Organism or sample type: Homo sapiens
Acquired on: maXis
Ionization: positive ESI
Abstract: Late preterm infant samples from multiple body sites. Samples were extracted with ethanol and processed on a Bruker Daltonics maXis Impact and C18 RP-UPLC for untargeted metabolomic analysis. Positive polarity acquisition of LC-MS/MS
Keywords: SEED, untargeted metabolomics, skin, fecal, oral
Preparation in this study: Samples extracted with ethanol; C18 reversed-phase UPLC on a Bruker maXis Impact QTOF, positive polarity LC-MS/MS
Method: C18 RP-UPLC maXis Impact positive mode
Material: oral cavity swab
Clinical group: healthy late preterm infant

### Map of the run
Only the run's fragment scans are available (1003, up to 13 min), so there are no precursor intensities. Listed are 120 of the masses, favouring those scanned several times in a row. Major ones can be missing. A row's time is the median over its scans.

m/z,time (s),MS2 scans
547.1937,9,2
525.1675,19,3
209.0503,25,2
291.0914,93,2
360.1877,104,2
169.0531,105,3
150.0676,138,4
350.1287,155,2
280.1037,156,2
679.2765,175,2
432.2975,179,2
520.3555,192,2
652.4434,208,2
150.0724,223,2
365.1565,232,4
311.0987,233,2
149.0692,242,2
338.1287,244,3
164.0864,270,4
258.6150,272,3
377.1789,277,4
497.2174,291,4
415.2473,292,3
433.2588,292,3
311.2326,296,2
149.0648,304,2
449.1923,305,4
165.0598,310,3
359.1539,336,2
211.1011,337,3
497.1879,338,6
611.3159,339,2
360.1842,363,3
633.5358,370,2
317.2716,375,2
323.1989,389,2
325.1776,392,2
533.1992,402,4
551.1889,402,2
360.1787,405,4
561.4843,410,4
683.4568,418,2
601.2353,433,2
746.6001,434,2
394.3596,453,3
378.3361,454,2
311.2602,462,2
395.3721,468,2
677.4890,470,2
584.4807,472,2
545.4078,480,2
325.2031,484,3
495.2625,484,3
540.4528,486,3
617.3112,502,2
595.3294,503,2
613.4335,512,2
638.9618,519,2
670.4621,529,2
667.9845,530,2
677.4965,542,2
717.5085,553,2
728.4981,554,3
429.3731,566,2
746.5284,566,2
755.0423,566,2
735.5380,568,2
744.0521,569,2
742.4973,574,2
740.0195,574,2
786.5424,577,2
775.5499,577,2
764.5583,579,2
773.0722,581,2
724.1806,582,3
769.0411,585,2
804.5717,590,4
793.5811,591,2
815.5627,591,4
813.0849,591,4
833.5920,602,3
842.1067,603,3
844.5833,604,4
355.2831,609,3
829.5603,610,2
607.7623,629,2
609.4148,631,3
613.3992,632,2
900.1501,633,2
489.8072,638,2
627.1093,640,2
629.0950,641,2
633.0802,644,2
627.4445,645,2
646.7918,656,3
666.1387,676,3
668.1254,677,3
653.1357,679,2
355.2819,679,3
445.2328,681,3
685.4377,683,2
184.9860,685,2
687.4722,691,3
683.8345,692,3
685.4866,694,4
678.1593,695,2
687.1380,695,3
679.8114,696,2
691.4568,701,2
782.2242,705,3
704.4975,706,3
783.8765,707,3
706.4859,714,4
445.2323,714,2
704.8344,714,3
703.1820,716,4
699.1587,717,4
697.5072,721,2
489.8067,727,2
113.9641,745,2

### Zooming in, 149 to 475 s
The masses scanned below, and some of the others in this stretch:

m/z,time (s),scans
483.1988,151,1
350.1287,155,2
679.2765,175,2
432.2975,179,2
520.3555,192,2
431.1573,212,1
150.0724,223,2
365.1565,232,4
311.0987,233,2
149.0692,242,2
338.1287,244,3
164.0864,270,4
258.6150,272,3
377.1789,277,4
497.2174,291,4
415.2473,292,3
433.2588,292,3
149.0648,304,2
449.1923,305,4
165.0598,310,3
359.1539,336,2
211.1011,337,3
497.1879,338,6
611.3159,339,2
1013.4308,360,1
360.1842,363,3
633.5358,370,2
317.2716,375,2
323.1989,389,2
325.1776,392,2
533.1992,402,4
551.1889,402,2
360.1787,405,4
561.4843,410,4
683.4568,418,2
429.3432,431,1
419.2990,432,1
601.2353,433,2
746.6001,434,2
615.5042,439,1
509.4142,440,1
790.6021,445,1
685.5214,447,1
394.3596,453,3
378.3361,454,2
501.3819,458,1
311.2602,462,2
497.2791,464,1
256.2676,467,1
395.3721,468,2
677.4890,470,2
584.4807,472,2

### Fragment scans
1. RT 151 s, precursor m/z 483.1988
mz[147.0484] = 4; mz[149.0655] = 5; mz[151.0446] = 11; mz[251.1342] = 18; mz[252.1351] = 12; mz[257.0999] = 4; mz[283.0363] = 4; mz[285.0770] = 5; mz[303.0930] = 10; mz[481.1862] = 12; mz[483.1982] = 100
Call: Tentatively Tetrahydroharman-3-carboxylic acid, CC1NC(C(=O)O)Cc2c1[nH]c1ccccc21 (C13H14N2O2, [2M+Na]+). This ion alone may not settle the call.
Peaks: 483.1982 = C26H28N4NaO4+ precursor | 303.0930 = C20H12N2Na+ (C6H16N2O4 lost) | 257.0999 = C11H14N4NaO2+ | 251.1342 = C11H20N2NaO3+

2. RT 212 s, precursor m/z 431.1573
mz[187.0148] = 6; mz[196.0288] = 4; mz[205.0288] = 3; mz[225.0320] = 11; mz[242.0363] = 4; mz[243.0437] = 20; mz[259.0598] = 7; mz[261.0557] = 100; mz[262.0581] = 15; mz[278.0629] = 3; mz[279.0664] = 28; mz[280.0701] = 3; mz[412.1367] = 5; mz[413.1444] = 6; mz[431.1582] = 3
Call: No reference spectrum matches. Tentative formulas, best first: C20H23N4O7+ 0.48.

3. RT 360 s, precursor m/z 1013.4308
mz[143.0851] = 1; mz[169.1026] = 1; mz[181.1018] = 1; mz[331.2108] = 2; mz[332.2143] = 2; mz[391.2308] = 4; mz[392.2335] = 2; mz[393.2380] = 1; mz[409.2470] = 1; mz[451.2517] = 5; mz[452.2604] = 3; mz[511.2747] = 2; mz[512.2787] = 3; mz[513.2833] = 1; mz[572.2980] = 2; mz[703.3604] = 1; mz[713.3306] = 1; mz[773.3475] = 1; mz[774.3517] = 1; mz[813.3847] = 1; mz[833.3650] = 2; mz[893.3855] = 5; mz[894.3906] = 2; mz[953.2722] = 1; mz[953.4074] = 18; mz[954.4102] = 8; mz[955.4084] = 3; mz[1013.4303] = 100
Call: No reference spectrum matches. No formula scored well. Mass differences fit C2H4O2 to 953.4074, C6H12O6 to 833.3650.

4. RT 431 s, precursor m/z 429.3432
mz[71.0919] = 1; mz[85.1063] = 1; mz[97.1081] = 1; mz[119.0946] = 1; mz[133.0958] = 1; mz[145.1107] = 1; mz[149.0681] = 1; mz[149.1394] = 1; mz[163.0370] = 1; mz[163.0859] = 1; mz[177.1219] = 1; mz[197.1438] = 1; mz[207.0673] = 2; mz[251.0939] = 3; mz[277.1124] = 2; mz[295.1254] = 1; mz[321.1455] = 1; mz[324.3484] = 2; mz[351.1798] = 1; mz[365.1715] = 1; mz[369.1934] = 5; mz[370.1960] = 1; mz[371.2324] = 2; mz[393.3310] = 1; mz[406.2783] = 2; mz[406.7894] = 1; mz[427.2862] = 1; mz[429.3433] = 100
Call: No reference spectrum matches. No formula scored well. Low-mass fragments fit 149.1394 C5H17N4O+, 133.0958 C5H13N2O2+.

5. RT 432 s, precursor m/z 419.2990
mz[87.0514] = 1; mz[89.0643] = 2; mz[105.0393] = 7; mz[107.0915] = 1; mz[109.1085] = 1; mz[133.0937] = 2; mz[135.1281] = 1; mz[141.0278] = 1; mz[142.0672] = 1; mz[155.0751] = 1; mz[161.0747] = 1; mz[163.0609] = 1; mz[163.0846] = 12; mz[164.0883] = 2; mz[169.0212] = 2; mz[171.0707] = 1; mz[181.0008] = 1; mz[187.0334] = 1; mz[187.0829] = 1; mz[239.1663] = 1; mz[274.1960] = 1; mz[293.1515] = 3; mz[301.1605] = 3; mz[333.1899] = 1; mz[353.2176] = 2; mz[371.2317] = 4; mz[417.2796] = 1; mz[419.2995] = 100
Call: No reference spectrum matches. No formula scored well. Low-mass fragments fit 141.0278 C5H5N2O3+.

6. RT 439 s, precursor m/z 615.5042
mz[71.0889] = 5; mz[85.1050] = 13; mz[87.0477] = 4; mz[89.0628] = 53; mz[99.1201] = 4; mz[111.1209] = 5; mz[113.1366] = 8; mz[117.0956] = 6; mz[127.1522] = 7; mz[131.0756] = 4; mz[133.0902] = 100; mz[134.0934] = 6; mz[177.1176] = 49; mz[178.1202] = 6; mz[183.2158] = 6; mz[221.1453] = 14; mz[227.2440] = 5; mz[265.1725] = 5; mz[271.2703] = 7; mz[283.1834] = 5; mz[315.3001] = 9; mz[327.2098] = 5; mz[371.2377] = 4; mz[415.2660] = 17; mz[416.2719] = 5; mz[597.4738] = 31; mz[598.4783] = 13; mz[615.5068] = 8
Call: Best ion formula, uncertain: C37H68NaO5+. This spectrum alone may not be enough to confirm it. Much of the strong signal is not assigned to this ion.

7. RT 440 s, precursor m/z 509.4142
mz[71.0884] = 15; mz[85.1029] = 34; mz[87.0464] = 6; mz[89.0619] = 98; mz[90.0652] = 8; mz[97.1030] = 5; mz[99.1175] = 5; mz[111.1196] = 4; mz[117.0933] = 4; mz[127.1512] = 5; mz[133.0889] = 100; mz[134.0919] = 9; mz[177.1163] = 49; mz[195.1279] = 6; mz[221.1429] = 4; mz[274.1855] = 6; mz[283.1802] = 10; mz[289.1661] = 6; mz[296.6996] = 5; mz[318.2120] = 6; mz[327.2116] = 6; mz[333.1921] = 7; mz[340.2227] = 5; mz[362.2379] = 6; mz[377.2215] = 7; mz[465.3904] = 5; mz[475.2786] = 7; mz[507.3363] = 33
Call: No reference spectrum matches. No formula scored well. Low-mass fragments fit 97.1030 C7H13+, 85.1029 C6H13+.

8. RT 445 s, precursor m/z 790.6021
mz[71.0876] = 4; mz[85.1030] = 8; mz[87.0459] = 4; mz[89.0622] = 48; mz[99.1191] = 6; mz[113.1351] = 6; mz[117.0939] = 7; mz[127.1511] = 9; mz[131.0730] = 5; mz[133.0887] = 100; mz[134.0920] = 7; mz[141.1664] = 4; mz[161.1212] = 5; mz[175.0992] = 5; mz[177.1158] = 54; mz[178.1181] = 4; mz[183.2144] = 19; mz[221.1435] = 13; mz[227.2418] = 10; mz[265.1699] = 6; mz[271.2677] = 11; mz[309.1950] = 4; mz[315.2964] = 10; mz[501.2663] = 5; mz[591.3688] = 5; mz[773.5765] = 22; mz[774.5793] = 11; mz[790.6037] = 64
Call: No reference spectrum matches. No formula scored well. Mass differences fit NH3 to 773.5765. Low-mass fragments fit 85.1030 C6H13+.

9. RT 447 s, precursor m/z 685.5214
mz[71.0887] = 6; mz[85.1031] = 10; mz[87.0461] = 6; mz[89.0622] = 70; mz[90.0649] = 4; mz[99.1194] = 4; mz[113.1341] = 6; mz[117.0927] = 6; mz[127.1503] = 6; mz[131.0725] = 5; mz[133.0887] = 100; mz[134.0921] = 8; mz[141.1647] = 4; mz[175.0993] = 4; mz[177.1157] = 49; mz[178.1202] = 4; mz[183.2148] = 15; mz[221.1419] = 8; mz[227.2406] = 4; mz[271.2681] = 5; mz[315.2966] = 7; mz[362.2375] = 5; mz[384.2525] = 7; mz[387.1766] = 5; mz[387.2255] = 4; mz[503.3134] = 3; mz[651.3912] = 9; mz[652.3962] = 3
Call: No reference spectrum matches. No formula scored well. Low-mass fragments fit 127.1503 C9H19+, 113.1341 C8H17+, 87.0461 C4H7O2+, 85.1031 C6H13+.

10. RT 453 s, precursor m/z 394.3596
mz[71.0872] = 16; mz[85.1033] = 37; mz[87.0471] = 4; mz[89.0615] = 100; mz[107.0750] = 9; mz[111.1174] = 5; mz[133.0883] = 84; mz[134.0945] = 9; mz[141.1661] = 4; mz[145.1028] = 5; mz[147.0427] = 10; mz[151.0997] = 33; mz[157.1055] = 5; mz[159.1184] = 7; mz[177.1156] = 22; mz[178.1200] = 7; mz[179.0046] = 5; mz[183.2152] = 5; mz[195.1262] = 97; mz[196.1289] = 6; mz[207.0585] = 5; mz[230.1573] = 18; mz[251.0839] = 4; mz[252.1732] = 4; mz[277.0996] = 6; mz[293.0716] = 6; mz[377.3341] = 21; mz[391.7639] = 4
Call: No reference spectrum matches. No formula scored well. Mass differences fit NH3 to 377.3341. Low-mass fragments fit 89.0615 C4H9O2+, 71.0872 C5H11+.

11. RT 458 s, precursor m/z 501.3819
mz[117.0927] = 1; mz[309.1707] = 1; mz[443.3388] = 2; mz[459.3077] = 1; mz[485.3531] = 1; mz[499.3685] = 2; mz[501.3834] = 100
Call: Best ion formula, uncertain: C26H54NaO7+. This ion alone may not settle the call.

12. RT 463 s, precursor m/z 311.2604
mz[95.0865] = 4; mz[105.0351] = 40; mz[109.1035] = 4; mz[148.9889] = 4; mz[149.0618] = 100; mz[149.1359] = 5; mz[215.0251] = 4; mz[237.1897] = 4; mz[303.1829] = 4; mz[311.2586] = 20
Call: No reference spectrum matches. Tentative formulas, best first: C19H35O3+ 0.50.

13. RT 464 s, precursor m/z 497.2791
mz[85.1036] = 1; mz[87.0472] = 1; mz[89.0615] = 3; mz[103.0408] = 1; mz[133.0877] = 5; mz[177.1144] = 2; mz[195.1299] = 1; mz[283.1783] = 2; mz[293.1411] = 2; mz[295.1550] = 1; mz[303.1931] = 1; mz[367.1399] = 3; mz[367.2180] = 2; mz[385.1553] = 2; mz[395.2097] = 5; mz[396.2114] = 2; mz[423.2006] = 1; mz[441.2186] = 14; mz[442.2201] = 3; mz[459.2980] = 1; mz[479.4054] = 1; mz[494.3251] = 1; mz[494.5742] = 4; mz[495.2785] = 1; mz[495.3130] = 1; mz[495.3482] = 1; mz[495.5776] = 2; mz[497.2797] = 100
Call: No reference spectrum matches. No formula scored well. Mass differences fit C4H8 to 441.2186. Low-mass fragments fit 89.0615 C4H9O2+.

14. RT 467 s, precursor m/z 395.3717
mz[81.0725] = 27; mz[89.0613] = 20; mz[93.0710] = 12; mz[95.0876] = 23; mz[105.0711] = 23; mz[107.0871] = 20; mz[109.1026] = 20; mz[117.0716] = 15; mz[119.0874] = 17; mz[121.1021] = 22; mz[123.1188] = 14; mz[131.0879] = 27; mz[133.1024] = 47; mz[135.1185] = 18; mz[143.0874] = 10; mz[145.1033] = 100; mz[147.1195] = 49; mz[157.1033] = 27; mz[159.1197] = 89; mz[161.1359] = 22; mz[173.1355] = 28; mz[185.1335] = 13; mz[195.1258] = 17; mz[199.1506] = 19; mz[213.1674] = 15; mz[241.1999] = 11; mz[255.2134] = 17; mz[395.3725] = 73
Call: Best ion formula, uncertain: C29H47+. Likely class: Steroids and steroid derivatives. A better scan would help confirm this.
Peaks: 395.3725 = C29H47+ precursor | 255.2134 = C19H27+ (C10H20 lost) | 199.1506 = C15H19+ (C14H28 lost) | 185.1335 = C14H17+ | 157.1033 = C12H13+ | 145.1033 = C11H13+ | 143.0874 = C11H11+ | 135.1185 = C10H15+ | 133.1024 = C10H13+ | 123.1188 = C9H15+ | 121.1021 = C9H13+ | 119.0874 = C9H11+ | 117.0716 = C9H9+ | 109.1026 = C8H13+ | 107.0871 = C8H11+ | 105.0711 = C8H9+ | 95.0876 = C7H11+ | 93.0710 = C7H9+

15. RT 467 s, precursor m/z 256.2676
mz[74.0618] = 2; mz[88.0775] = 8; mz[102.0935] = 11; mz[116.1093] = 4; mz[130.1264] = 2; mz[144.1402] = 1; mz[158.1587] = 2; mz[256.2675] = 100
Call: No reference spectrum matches. No formula scored well. Low-mass fragments fit 144.1402 C8H18NO+, 88.0775 C4H10NO+, 74.0618 C3H8NO+.

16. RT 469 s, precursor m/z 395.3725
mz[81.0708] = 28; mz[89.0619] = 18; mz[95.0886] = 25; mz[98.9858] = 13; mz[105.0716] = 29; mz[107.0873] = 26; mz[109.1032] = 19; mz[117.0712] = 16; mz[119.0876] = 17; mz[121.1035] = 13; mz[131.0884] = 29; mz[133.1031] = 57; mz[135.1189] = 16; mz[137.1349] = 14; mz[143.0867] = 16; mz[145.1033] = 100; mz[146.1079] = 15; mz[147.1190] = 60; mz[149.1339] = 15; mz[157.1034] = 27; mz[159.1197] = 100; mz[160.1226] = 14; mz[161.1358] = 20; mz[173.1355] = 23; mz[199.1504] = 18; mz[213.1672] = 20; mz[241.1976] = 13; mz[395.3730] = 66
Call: Best ion formula, uncertain: C29H47+. A better scan would help confirm this.

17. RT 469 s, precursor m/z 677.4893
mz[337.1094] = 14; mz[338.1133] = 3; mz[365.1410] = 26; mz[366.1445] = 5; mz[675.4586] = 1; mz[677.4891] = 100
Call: Best ion formula, uncertain: C34H70NaO11+. This ion alone may not settle the call.

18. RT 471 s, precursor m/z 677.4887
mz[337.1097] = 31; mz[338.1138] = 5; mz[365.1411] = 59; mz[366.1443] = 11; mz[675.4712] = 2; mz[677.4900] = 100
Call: Best ion formula, uncertain: C34H70NaO11+. This ion alone may not settle the call.

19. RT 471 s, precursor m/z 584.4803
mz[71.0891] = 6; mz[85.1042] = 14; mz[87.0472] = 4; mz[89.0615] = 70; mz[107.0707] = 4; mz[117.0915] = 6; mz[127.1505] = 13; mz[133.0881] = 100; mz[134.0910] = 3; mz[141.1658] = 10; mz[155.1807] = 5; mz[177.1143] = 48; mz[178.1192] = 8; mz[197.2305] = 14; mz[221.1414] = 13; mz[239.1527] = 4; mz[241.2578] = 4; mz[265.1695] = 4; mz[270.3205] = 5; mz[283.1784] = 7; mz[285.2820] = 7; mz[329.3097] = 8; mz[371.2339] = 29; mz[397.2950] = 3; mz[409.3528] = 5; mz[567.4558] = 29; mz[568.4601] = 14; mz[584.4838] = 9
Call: Best ion formula, uncertain: C30H66NO9+. A better scan would help confirm this.
Peaks: 285.2820 = C18H37O2+ | 177.1143 = C8H17O4+ | 155.1807 = C11H23+ | 141.1658 = C10H21+ | 117.0915 = C6H13O2+ | 107.0707 = C4H11O3+ | 89.0615 = C4H9O2+

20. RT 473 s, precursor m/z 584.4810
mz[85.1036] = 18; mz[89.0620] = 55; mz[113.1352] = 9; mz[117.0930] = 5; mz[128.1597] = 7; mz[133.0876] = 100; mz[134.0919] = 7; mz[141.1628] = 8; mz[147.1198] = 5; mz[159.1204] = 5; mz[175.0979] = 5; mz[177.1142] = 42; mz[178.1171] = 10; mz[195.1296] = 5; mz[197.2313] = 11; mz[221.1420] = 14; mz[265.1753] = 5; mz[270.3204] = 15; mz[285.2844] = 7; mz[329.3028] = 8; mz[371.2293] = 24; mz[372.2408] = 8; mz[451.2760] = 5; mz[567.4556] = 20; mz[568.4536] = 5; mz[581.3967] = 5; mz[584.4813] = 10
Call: Best ion formula, uncertain: C30H66NO9+. A better scan would help confirm this.
Peaks: 371.2293 = C16H35O9+ | 177.1142 = C8H17O4+ | 175.0979 = C8H15O4+ | 141.1628 = C10H21+ | 133.0876 = C6H13O3+ | 117.0930 = C6H13O2+
Structure candidates for C30H62O9 [M+NH4]+, most likely first: CCCCCCCCCCCCCCOCCOCCOCCOCCOCCOCCOCCOCCO (0.31) | other (0.69)

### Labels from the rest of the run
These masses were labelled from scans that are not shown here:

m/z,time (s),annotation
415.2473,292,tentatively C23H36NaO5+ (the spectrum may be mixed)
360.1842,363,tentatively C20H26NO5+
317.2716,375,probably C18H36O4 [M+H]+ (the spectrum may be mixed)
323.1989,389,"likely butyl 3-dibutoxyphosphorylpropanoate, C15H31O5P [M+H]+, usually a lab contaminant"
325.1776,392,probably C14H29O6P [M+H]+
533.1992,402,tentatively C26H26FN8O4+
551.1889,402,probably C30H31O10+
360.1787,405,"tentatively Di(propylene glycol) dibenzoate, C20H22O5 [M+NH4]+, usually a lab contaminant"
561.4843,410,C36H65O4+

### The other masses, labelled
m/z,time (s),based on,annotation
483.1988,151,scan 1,"tentatively Tetrahydroharman-3-carboxylic acid, C13H14N2O2 [2M+Na]+"
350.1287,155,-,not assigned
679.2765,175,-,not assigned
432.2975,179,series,"likely a PEG-type polymer or detergent, in a series 44.026 Da apart in neutral mass"
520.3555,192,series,"likely a PEG-type polymer or detergent, in a series 44.026 Da apart in neutral mass"
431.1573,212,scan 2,not assigned
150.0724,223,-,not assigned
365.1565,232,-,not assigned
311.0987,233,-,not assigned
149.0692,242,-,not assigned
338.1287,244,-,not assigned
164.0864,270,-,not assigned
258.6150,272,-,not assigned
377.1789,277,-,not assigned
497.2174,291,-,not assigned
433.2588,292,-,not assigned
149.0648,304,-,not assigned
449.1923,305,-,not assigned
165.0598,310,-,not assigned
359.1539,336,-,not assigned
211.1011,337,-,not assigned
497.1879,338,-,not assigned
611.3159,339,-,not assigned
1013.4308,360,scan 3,not assigned
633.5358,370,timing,probably [2M+H]+ of the molecule that gives 317.2716 (C18H36O4)
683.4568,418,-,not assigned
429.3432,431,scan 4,not assigned
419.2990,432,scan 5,not assigned
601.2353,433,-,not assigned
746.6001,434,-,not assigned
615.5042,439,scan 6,tentatively C37H68NaO5+ (the spectrum may be mixed)
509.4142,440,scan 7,not assigned
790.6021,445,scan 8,not assigned
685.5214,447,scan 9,not assigned
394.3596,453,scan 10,not assigned
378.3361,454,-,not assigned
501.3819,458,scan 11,tentatively C26H54NaO7+
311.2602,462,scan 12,not assigned
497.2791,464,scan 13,not assigned
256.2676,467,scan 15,not assigned
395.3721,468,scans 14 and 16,tentatively C29H47+
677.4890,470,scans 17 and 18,tentatively C34H70NaO11+
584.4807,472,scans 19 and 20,"tentatively C30H66NO9+, in a PEG-type series, so probably a contaminant"

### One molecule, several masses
- At 375 s, 2 masses probably come from one molecule, C18H36O4: 317.2716 [M+H]+ and 633.5358 [2M+H]+.